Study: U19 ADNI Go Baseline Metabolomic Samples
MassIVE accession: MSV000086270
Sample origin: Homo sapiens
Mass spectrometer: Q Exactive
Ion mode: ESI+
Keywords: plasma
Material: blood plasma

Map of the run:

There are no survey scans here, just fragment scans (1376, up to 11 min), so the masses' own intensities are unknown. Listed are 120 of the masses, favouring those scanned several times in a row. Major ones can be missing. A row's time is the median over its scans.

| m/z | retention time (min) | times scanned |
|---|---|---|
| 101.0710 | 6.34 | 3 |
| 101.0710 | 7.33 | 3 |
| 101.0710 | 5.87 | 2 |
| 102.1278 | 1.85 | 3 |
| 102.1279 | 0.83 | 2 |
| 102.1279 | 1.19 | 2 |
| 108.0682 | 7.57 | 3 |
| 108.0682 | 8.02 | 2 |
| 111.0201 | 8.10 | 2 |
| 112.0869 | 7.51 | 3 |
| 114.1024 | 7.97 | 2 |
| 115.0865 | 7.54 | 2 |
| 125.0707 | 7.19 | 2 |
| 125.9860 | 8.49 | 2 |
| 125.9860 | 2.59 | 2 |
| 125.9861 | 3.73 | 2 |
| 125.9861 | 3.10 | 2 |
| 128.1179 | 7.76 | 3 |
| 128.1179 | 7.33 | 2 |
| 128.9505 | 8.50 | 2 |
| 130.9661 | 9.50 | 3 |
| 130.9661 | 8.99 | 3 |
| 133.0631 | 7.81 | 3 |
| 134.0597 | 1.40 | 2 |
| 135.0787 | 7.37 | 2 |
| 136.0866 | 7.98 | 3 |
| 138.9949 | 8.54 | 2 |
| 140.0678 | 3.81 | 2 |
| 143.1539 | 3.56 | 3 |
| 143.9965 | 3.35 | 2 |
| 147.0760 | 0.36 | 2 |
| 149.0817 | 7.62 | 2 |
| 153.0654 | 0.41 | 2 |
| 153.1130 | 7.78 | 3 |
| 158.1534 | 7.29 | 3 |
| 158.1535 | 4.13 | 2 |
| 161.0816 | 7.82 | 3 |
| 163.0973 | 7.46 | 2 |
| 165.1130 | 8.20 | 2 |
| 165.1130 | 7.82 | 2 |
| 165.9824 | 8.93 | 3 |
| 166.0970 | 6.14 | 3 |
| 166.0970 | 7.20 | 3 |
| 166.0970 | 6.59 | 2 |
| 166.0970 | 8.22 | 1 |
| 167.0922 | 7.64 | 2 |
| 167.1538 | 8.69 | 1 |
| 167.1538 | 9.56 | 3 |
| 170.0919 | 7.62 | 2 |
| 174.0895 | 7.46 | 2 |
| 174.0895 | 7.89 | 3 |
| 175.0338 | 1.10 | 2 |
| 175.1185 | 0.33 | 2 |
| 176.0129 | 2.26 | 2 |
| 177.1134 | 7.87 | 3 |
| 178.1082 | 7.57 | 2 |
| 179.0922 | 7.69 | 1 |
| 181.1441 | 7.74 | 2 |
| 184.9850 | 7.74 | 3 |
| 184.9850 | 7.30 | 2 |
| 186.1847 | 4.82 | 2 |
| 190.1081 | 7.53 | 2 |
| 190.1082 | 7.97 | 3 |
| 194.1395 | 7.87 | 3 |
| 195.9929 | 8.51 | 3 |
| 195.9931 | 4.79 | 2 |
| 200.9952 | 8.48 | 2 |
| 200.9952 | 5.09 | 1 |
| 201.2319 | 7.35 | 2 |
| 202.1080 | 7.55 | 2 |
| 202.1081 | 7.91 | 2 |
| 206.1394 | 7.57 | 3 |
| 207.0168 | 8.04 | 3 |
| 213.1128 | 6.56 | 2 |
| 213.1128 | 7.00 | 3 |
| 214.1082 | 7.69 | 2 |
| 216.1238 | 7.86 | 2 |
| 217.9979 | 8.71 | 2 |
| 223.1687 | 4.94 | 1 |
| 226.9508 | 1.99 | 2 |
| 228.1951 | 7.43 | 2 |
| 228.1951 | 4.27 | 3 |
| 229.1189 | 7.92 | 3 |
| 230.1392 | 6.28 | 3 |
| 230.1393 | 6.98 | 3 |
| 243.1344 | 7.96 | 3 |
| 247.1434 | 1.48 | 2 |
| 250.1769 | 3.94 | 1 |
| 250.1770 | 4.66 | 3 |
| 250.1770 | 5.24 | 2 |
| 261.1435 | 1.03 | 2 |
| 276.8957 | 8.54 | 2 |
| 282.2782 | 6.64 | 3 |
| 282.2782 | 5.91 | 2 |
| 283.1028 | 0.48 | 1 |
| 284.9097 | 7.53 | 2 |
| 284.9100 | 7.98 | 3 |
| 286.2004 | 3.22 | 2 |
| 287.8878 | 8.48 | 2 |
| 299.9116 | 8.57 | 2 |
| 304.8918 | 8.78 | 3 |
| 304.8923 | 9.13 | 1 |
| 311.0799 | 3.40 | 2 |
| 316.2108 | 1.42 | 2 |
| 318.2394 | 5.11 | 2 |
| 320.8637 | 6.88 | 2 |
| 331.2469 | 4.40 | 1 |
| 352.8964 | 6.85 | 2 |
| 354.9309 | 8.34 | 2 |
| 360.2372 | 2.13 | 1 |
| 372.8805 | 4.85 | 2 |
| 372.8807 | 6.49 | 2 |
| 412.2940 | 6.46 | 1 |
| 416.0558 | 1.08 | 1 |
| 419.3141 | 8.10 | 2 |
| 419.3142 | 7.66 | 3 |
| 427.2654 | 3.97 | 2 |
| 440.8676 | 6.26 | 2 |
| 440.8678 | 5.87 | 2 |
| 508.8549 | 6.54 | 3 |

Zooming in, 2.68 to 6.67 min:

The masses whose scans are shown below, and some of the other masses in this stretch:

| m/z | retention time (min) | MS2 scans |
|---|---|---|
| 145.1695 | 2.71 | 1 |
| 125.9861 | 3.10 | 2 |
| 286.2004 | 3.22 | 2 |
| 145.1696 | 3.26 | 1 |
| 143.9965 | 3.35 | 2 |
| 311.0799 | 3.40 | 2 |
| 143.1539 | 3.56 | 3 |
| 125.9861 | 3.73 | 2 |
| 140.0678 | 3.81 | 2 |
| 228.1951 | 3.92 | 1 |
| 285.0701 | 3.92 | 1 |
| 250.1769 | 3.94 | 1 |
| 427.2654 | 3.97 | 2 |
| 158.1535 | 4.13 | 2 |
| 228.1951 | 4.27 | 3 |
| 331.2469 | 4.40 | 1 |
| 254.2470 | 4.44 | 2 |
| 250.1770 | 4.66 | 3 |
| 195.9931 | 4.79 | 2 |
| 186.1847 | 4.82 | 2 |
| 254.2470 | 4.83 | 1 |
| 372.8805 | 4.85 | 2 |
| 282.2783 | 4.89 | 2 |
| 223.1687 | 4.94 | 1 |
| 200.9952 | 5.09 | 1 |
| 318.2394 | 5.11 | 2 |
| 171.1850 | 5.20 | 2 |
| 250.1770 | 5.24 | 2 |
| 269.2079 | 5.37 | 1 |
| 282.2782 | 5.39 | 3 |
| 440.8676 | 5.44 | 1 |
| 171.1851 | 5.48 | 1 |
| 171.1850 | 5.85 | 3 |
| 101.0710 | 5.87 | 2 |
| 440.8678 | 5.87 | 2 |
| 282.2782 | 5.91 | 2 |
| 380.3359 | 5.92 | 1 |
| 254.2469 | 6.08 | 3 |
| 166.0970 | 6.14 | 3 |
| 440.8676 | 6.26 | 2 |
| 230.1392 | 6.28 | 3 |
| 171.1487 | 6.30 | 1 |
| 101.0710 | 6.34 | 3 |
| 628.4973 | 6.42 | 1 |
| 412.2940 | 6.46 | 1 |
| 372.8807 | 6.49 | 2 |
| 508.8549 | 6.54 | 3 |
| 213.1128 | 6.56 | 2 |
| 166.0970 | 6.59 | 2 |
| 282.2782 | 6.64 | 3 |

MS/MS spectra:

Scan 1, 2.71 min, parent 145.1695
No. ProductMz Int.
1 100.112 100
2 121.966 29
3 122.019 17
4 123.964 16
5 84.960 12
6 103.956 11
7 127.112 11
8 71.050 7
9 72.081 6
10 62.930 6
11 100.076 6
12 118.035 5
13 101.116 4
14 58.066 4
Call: C8H21N2+; most likely C8H20N2 as [M+H]+. No structure assigned.
Chance of each structure for C8H20N2 [M+H]+:
N,N'-diethylbutane-1,4-diamine, CCNCCCCNCC, p=0.28
not listed, p=0.72
Fragment ions:
m/z 100.112 C6H14N+ (loss of C2H7N)
m/z 72.081 C4H10N+ (loss of C4H11N)
m/z 58.066 C3H8N+ (loss of C5H13N)

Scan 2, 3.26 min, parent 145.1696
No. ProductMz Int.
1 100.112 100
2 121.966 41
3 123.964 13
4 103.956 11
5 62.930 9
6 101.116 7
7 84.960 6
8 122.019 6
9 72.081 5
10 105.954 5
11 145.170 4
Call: C8H21N2+; most likely C8H20N2 as [M+H]+. No structure assigned.
Chance of each structure for C8H20N2 [M+H]+:
N,N'-diethylbutane-1,4-diamine, CCNCCCCNCC, p=0.28
not listed, p=0.72
Fragment ions:
m/z 145.170 precursor
m/z 100.112 C6H14N+ (loss of C2H7N)
m/z 72.081 C4H10N+ (loss of C4H11N)

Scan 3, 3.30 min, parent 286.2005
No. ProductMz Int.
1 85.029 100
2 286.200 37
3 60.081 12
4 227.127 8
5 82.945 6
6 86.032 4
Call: Ion formula C15H28NO4+; adduct and structure open. Class: Fatty Acyls.
Fragment ions:
m/z 286.200 precursor
m/z 227.127 C12H19O4+ (loss of C3H9N)
m/z 85.029 C4H5O2+
m/z 60.081 C3H10N+

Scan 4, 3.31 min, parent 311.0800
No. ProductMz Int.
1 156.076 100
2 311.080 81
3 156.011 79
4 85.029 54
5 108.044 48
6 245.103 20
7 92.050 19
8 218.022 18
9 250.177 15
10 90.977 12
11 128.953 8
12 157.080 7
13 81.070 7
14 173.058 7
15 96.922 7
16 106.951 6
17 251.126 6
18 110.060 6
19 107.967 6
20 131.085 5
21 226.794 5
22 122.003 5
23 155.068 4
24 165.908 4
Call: Level 3: C12H14N4O4S | [M+H]+ | Sulfadimethoxine or isomer | COc1cc(NS(=O)(=O)c2ccc(N)cc2)nc(OC)n1 The isomer Sulfadoxine (COc1ncnc(NS(=O)(=O)c2ccc(N)cc2)c1OC) fits about as well.
Fragment ions:
m/z 311.080 precursor
m/z 245.103 C12H13N4O2+ (loss of H2O2S)
m/z 218.022 C6H8N3O4S+ (loss of C6H7N)
m/z 156.076 C6H10N3O2+ (loss of C6H5NO2S)
m/z 156.011 C6H6NO2S+ (loss of C6H9N3O2)
m/z 110.060 C6H8NO+
m/z 108.044 C6H6NO+
m/z 92.050 C6H6N+

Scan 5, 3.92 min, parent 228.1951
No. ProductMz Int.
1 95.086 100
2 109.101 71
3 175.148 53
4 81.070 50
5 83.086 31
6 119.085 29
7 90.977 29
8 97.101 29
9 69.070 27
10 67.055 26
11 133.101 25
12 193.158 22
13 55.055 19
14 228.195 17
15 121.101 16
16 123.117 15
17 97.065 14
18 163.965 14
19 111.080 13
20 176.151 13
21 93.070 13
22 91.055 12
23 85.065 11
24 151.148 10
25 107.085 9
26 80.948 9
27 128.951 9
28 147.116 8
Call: Ion formula C13H26NO2+; adduct and structure open.
Fragment ions:
m/z 228.195 precursor
m/z 193.158 C13H21O+ (loss of H2O + NH3)
m/z 175.148 C13H19+ (loss of 2 H2O + NH3)
m/z 151.148 C11H19+ (loss of C2H7NO2)
m/z 147.116 C11H15+
m/z 133.101 C10H13+
m/z 123.117 C9H15+ (loss of C4H11NO2)
m/z 121.101 C9H13+
m/z 119.085 C9H11+
m/z 111.080 C7H11O+ (loss of C6H15NO)
m/z 109.101 C8H13+ (loss of C5H13NO2)
m/z 107.085 C8H11+
m/z 97.101 C7H13+ (loss of C6H13NO2)
m/z 97.065 C6H9O+ (loss of C7H17NO)
m/z 95.086 C7H11+ (loss of C6H15NO2)
m/z 93.070 C7H9+
m/z 91.055 C7H7+
m/z 85.065 C5H9O+ (loss of C8H17NO)
m/z 83.086 C6H11+ (loss of C7H15NO2)
m/z 81.070 C6H9+ (loss of C7H17NO2)
m/z 69.070 C5H9+ (loss of C8H17NO2)
m/z 67.055 C5H7+ (loss of C8H19NO2)
m/z 55.055 C4H7+ (loss of C9H19NO2)

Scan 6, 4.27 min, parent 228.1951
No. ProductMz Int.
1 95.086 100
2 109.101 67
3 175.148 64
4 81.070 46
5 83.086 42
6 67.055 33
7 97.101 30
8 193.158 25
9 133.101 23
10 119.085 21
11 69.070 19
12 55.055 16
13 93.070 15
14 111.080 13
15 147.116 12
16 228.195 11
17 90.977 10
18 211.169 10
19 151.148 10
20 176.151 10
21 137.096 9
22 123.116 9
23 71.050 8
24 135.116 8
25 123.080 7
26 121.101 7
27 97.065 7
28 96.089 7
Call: Ion formula C13H26NO2+; adduct and structure open.
Fragment ions:
m/z 228.195 precursor
m/z 211.169 C13H23O2+ (loss of NH3)
m/z 193.158 C13H21O+ (loss of H2O + NH3)
m/z 175.148 C13H19+ (loss of 2 H2O + NH3)
m/z 151.148 C11H19+ (loss of C2H7NO2)
m/z 147.116 C11H15+
m/z 135.116 C10H15+
m/z 133.101 C10H13+
m/z 123.116 C9H15+ (loss of C4H11NO2)
m/z 123.080 C8H11O+
m/z 121.101 C9H13+
m/z 119.085 C9H11+
m/z 111.080 C7H11O+ (loss of C6H15NO)
m/z 109.101 C8H13+ (loss of C5H13NO2)
m/z 97.101 C7H13+ (loss of C6H13NO2)
m/z 97.065 C6H9O+ (loss of C7H17NO)
m/z 95.086 C7H11+ (loss of C6H15NO2)
m/z 93.070 C7H9+
m/z 83.086 C6H11+ (loss of C7H15NO2)
m/z 81.070 C6H9+ (loss of C7H17NO2)
m/z 71.050 C4H7O+ (loss of C9H19NO)
m/z 69.070 C5H9+ (loss of C8H17NO2)
m/z 67.055 C5H7+ (loss of C8H19NO2)
m/z 55.055 C4H7+ (loss of C9H19NO2)

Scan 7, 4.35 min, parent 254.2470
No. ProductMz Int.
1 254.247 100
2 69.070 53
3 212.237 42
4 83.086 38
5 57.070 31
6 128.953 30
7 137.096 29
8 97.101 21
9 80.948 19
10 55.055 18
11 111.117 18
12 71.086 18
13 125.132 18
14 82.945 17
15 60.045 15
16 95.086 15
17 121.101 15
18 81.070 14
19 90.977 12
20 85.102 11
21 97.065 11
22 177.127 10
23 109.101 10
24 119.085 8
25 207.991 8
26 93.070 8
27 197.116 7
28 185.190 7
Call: Ion formula C16H32NO+; adduct and structure open.
Chance of each structure:
N-[(Z)-tetradec-9-enyl]acetamide, CCCCC=CCCCCCCCCNC(C)=O as [M+H]+, p=0.12
N-(3-hydroxytetradecan-2-yl)acetamide, CCCCCCCCCCCC(O)C(C)NC(C)=O as [M+H-H2O]+, p=0.07
not listed, p=0.81
Fragment ions:
m/z 254.247 precursor
m/z 212.237 C14H30N+ (loss of C2H2O)
m/z 185.190 C12H25O+ (loss of C4H7N)
m/z 137.096 C9H13O+
m/z 125.132 C9H17+ (loss of C7H15NO)
m/z 121.101 C9H13+
m/z 119.085 C9H11+
m/z 111.117 C8H15+ (loss of C8H17NO)
m/z 109.101 C8H13+ (loss of C8H19NO)
m/z 97.101 C7H13+ (loss of C9H19NO)
m/z 97.065 C6H9O+ (loss of C10H23N)
m/z 95.086 C7H11+ (loss of C9H21NO)
m/z 93.070 C7H9+
m/z 85.102 C6H13+ (loss of C10H19NO)
m/z 83.086 C6H11+ (loss of C10H21NO)
m/z 81.070 C6H9+ (loss of C10H23NO)
m/z 71.086 C5H11+ (loss of C11H21NO)
m/z 69.070 C5H9+ (loss of C11H23NO)
m/z 60.045 C2H6NO+ (loss of C14H26)
m/z 57.070 C4H9+ (loss of C12H23NO)
m/z 55.055 C4H7+ (loss of C12H25NO)

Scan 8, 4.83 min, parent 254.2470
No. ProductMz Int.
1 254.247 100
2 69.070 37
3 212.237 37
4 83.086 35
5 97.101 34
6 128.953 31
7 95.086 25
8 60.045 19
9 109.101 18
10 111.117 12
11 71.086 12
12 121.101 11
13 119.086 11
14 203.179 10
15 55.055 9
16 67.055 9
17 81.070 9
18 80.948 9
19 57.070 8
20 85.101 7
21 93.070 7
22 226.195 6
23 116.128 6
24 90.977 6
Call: Ion formula C16H32NO+; adduct and structure open.
Chance of each structure:
N-[(Z)-tetradec-9-enyl]acetamide, CCCCC=CCCCCCCCCNC(C)=O as [M+H]+, p=0.12
N-(3-hydroxytetradecan-2-yl)acetamide, CCCCCCCCCCCC(O)C(C)NC(C)=O as [M+H-H2O]+, p=0.07
not listed, p=0.81
Fragment ions:
m/z 254.247 precursor
m/z 212.237 C14H30N+ (loss of C2H2O)
m/z 121.101 C9H13+
m/z 119.086 C9H11+
m/z 111.117 C8H15+ (loss of C8H17NO)
m/z 109.101 C8H13+ (loss of C8H19NO)
m/z 97.101 C7H13+ (loss of C9H19NO)
m/z 95.086 C7H11+ (loss of C9H21NO)
m/z 93.070 C7H9+
m/z 85.101 C6H13+ (loss of C10H19NO)
m/z 83.086 C6H11+ (loss of C10H21NO)
m/z 81.070 C6H9+ (loss of C10H23NO)
m/z 71.086 C5H11+ (loss of C11H21NO)
m/z 69.070 C5H9+ (loss of C11H23NO)
m/z 67.055 C5H7+ (loss of C11H25NO)
m/z 60.045 C2H6NO+ (loss of C14H26)
m/z 57.070 C4H9+ (loss of C12H23NO)
m/z 55.055 C4H7+ (loss of C12H25NO)

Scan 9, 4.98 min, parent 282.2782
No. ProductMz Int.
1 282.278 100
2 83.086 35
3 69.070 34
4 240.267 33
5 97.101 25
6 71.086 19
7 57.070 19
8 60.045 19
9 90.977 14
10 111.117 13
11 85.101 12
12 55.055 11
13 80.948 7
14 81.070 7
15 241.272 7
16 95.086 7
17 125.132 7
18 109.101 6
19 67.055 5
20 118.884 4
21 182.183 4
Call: Ion formula C18H36NO+; adduct and structure open. Possibly formed in the source.
Fragment ions:
m/z 282.278 precursor
m/z 240.267 C16H34N+ (loss of C2H2O)
m/z 125.132 C9H17+ (loss of C9H19NO)
m/z 111.117 C8H15+ (loss of C10H21NO)
m/z 109.101 C8H13+ (loss of C10H23NO)
m/z 97.101 C7H13+ (loss of C11H23NO)
m/z 95.086 C7H11+ (loss of C11H25NO)
m/z 85.101 C6H13+ (loss of C12H23NO)
m/z 83.086 C6H11+ (loss of C12H25NO)
m/z 81.070 C6H9+
m/z 71.086 C5H11+
m/z 69.070 C5H9+
m/z 67.055 C5H7+
m/z 60.045 C2H6NO+
m/z 57.070 C4H9+
m/z 55.055 C4H7+

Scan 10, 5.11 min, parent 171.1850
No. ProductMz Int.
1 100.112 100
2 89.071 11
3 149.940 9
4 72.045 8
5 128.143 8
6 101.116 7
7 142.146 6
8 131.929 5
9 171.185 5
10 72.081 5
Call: C10H23N2+; most likely C10H22N2 as [M+H]+. No structure assigned.
Fragment ions:
m/z 171.185 precursor
m/z 128.143 C8H18N+ (loss of C2H5N)
m/z 100.112 C6H14N+ (loss of C4H9N)
m/z 72.081 C4H10N+ (loss of C6H13N)

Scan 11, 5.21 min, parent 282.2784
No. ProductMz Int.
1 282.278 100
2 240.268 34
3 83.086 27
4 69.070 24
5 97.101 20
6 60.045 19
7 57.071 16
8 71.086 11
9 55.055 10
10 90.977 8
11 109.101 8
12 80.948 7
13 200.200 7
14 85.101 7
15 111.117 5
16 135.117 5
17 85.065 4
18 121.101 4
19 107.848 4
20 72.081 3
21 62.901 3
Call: Ion formula C18H36NO+; adduct and structure open.
Chance of each structure:
N-[(E)-hexadec-2-enyl]acetamide, CCCCCCCCCCCCCC=CCNC(C)=O as [M+H]+, p=0.44
N-[(2S,3R)-3-hydroxyhexadecan-2-yl]acetamide, CCCCCCCCCCCCCC(O)C(C)NC(C)=O as [M+H-H2O]+, p=0.08
not listed, p=0.48
Fragment ions:
m/z 282.278 precursor
m/z 240.268 C16H34N+ (loss of C2H2O)
m/z 200.200 C12H26NO+ (loss of C6H10)
m/z 135.117 C10H15+
m/z 121.101 C9H13+
m/z 111.117 C8H15+ (loss of C10H21NO)
m/z 109.101 C8H13+ (loss of C10H23NO)
m/z 97.101 C7H13+ (loss of C11H23NO)
m/z 85.101 C6H13+ (loss of C12H23NO)
m/z 85.065 C5H9O+ (loss of C13H27N)
m/z 83.086 C6H11+ (loss of C12H25NO)
m/z 72.081 C4H10N+
m/z 71.086 C5H11+
m/z 69.070 C5H9+
m/z 60.045 C2H6NO+
m/z 57.071 C4H9+
m/z 55.055 C4H7+

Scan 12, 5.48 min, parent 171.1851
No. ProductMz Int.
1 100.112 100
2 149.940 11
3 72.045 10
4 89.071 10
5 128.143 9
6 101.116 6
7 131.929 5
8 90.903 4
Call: C10H23N2+; most likely C10H22N2 as [M+H]+. No structure assigned.
Fragment ions:
m/z 128.143 C8H18N+ (loss of C2H5N)
m/z 100.112 C6H14N+ (loss of C4H9N)

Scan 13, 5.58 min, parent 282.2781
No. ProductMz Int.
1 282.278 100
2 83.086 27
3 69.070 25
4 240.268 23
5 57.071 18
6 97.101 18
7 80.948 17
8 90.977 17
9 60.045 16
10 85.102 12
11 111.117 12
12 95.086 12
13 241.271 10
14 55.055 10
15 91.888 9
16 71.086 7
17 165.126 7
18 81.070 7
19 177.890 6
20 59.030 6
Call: Ion formula C18H36NO+; adduct and structure open.
Chance of each structure:
N-[(E)-hexadec-2-enyl]acetamide, CCCCCCCCCCCCCC=CCNC(C)=O as [M+H]+, p=0.44
N-[(2S,3R)-3-hydroxyhexadecan-2-yl]acetamide, CCCCCCCCCCCCCC(O)C(C)NC(C)=O as [M+H-H2O]+, p=0.08
not listed, p=0.48
Fragment ions:
m/z 282.278 precursor
m/z 240.268 C16H34N+ (loss of C2H2O)
m/z 111.117 C8H15+ (loss of C10H21NO)
m/z 97.101 C7H13+ (loss of C11H23NO)
m/z 95.086 C7H11+ (loss of C11H25NO)
m/z 85.102 C6H13+ (loss of C12H23NO)
m/z 83.086 C6H11+ (loss of C12H25NO)
m/z 81.070 C6H9+
m/z 71.086 C5H11+
m/z 69.070 C5H9+
m/z 60.045 C2H6NO+
m/z 57.071 C4H9+
m/z 55.055 C4H7+

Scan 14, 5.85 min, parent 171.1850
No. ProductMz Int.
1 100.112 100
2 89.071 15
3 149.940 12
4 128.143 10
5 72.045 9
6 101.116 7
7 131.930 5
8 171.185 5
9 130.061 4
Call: C10H23N2+; most likely C10H22N2 as [M+H]+. No structure assigned.
Fragment ions:
m/z 171.185 precursor
m/z 128.143 C8H18N+ (loss of C2H5N)
m/z 100.112 C6H14N+ (loss of C4H9N)

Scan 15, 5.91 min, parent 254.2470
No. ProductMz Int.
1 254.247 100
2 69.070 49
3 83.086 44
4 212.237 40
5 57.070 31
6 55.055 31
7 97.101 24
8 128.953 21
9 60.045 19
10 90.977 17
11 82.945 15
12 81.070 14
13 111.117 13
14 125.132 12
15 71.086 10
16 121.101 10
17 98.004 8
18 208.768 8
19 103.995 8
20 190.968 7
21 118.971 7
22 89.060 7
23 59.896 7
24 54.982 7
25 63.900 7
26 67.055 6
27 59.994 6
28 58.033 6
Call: Ion formula C16H32NO+; adduct and structure open.
Chance of each structure:
N-[(Z)-tetradec-9-enyl]acetamide, CCCCC=CCCCCCCCCNC(C)=O as [M+H]+, p=0.12
N-(3-hydroxytetradecan-2-yl)acetamide, CCCCCCCCCCCC(O)C(C)NC(C)=O as [M+H-H2O]+, p=0.07
not listed, p=0.81
Fragment ions:
m/z 254.247 precursor
m/z 212.237 C14H30N+ (loss of C2H2O)
m/z 125.132 C9H17+ (loss of C7H15NO)
m/z 121.101 C9H13+
m/z 111.117 C8H15+ (loss of C8H17NO)
m/z 97.101 C7H13+ (loss of C9H19NO)
m/z 83.086 C6H11+ (loss of C10H21NO)
m/z 81.070 C6H9+ (loss of C10H23NO)
m/z 71.086 C5H11+ (loss of C11H21NO)
m/z 69.070 C5H9+ (loss of C11H23NO)
m/z 67.055 C5H7+ (loss of C11H25NO)
m/z 60.045 C2H6NO+ (loss of C14H26)
m/z 57.070 C4H9+ (loss of C12H23NO)
m/z 55.055 C4H7+ (loss of C12H25NO)

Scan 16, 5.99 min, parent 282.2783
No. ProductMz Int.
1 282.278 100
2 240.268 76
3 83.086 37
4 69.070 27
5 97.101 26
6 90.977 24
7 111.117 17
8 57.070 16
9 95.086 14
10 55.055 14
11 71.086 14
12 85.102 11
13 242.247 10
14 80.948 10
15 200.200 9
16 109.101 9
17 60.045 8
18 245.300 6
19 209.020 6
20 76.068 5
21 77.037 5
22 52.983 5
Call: Ion formula C18H36NO+; adduct and structure open.
Fragment ions:
m/z 282.278 precursor
m/z 242.247 C15H32NO+ (loss of C3H4)
m/z 240.268 C16H34N+ (loss of C2H2O)
m/z 200.200 C12H26NO+ (loss of C6H10)
m/z 111.117 C8H15+ (loss of C10H21NO)
m/z 109.101 C8H13+ (loss of C10H23NO)
m/z 97.101 C7H13+ (loss of C11H23NO)
m/z 95.086 C7H11+ (loss of C11H25NO)
m/z 85.102 C6H13+ (loss of C12H23NO)
m/z 83.086 C6H11+ (loss of C12H25NO)
m/z 71.086 C5H11+
m/z 69.070 C5H9+
m/z 60.045 C2H6NO+
m/z 57.070 C4H9+
m/z 55.055 C4H7+

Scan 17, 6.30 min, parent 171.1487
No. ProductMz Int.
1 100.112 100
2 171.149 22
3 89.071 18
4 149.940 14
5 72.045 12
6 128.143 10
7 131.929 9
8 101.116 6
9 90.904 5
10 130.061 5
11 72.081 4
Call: C9H19N2O+; most likely C9H18N2O as [M+H]+. No structure assigned.
Chance of each structure for C9H18N2O [M+H]+:
2-amino-N-cyclohexylpropanamide, CC(N)C(=O)NC1CCCCC1, p=0.21
not listed, p=0.79
Fragment ions:
m/z 171.149 precursor
m/z 128.143 C8H18N+ (loss of HNCO)
m/z 100.112 C6H14N+ (loss of C3H5NO)
m/z 89.071 C3H9N2O+ (loss of C6H10)
m/z 72.081 C4H10N+ (loss of C5H9NO)
m/z 72.045 C3H6NO+ (loss of C6H13N)

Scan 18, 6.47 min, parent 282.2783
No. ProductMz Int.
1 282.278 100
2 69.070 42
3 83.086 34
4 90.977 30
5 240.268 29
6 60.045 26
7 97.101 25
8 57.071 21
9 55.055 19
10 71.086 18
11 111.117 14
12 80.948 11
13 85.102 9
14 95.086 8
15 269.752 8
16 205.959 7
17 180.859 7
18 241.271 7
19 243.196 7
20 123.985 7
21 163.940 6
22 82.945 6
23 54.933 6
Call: Ion formula C18H36NO+; adduct and structure open.
Chance of each structure:
N-[(E)-hexadec-2-enyl]acetamide, CCCCCCCCCCCCCC=CCNC(C)=O as [M+H]+, p=0.44
N-[(2S,3R)-3-hydroxyhexadecan-2-yl]acetamide, CCCCCCCCCCCCCC(O)C(C)NC(C)=O as [M+H-H2O]+, p=0.08
not listed, p=0.48
Fragment ions:
m/z 282.278 precursor
m/z 240.268 C16H34N+ (loss of C2H2O)
m/z 111.117 C8H15+ (loss of C10H21NO)
m/z 97.101 C7H13+ (loss of C11H23NO)
m/z 95.086 C7H11+ (loss of C11H25NO)
m/z 85.102 C6H13+ (loss of C12H23NO)
m/z 83.086 C6H11+ (loss of C12H25NO)
m/z 71.086 C5H11+
m/z 69.070 C5H9+
m/z 60.045 C2H6NO+
m/z 57.071 C4H9+
m/z 55.055 C4H7+

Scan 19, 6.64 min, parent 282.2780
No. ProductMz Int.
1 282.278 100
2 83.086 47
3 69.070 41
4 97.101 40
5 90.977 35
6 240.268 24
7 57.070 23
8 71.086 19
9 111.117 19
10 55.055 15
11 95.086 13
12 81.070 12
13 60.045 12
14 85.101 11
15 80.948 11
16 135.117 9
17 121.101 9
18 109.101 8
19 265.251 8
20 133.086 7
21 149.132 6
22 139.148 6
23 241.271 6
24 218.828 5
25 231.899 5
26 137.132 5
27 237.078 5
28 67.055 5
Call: Ion formula C18H36NO+; adduct and structure open.
Fragment ions:
m/z 282.278 precursor
m/z 265.251 C18H33O+ (loss of NH3)
m/z 240.268 C16H34N+ (loss of C2H2O)
m/z 149.132 C11H17+
m/z 139.148 C10H19+ (loss of C8H17NO)
m/z 137.132 C10H17+ (loss of C8H19NO)
m/z 135.117 C10H15+
m/z 121.101 C9H13+
m/z 111.117 C8H15+ (loss of C10H21NO)
m/z 109.101 C8H13+ (loss of C10H23NO)
m/z 97.101 C7H13+ (loss of C11H23NO)
m/z 95.086 C7H11+ (loss of C11H25NO)
m/z 85.101 C6H13+ (loss of C12H23NO)
m/z 83.086 C6H11+ (loss of C12H25NO)
m/z 81.070 C6H9+
m/z 71.086 C5H11+
m/z 69.070 C5H9+
m/z 67.055 C5H7+
m/z 60.045 C2H6NO+
m/z 57.070 C4H9+
m/z 55.055 C4H7+

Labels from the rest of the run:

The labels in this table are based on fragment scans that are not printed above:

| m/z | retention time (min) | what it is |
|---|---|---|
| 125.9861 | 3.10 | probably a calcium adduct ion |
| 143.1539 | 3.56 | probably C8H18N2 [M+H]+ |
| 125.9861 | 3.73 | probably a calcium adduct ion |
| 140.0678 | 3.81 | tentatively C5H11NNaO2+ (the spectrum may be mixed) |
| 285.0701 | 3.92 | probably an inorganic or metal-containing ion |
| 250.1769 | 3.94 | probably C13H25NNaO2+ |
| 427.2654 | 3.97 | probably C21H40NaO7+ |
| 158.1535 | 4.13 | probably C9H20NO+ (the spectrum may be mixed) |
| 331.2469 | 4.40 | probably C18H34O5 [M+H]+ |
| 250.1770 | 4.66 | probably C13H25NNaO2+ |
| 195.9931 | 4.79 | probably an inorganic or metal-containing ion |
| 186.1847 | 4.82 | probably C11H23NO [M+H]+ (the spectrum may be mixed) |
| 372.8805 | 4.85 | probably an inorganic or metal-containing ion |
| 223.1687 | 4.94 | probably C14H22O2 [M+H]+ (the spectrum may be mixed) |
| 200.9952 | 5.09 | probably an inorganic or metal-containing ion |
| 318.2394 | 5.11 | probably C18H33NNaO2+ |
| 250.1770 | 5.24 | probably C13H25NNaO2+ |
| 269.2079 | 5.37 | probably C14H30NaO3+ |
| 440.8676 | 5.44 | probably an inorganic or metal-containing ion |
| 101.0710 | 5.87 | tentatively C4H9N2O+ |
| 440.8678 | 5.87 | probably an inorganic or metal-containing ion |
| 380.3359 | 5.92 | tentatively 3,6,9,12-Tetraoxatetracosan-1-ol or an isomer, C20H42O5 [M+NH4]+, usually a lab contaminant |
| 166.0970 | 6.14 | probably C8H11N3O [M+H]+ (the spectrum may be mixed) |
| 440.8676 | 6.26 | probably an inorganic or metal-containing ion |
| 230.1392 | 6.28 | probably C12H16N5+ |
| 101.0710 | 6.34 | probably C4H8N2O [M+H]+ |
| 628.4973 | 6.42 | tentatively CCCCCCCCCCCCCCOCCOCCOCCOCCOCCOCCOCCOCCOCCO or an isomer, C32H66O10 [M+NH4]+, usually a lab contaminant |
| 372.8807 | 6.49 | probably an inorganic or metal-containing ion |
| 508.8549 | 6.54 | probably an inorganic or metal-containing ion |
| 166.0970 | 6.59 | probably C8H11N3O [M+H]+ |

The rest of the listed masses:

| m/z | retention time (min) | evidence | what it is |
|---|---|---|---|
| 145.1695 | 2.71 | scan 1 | probably C8H20N2 [M+H]+ |
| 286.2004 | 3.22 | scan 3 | C15H28NO4+ |
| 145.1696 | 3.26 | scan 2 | probably C8H20N2 [M+H]+ |
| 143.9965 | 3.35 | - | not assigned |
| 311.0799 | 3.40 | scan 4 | tentatively Sulfadimethoxine or an isomer, C12H14N4O4S [M+H]+, often an added standard |
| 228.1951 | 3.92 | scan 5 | C13H26NO2+ |
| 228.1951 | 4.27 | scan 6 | C13H26NO2+ |
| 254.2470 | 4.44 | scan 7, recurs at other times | C16H32NO+ (perhaps background, or a peak's tail) |
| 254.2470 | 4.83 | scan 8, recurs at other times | C16H32NO+ (perhaps background, or a peak's tail) |
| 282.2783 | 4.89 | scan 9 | C18H36NO+ |
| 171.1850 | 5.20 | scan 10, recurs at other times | probably C10H22N2 [M+H]+ (perhaps background, or a peak's tail) |
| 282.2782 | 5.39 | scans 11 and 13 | C18H36NO+ |
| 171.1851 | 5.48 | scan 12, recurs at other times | probably C10H22N2 [M+H]+ (perhaps background, or a peak's tail) |
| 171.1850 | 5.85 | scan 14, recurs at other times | probably C10H22N2 [M+H]+ (perhaps background, or a peak's tail) |
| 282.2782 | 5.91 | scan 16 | C18H36NO+ |
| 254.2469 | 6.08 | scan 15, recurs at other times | C16H32NO+ (perhaps background, or a peak's tail) |
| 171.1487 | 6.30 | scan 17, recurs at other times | probably C9H18N2O [M+H]+ (perhaps background, or a peak's tail) |
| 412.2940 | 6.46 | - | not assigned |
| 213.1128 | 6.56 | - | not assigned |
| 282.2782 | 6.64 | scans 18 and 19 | C18H36NO+ |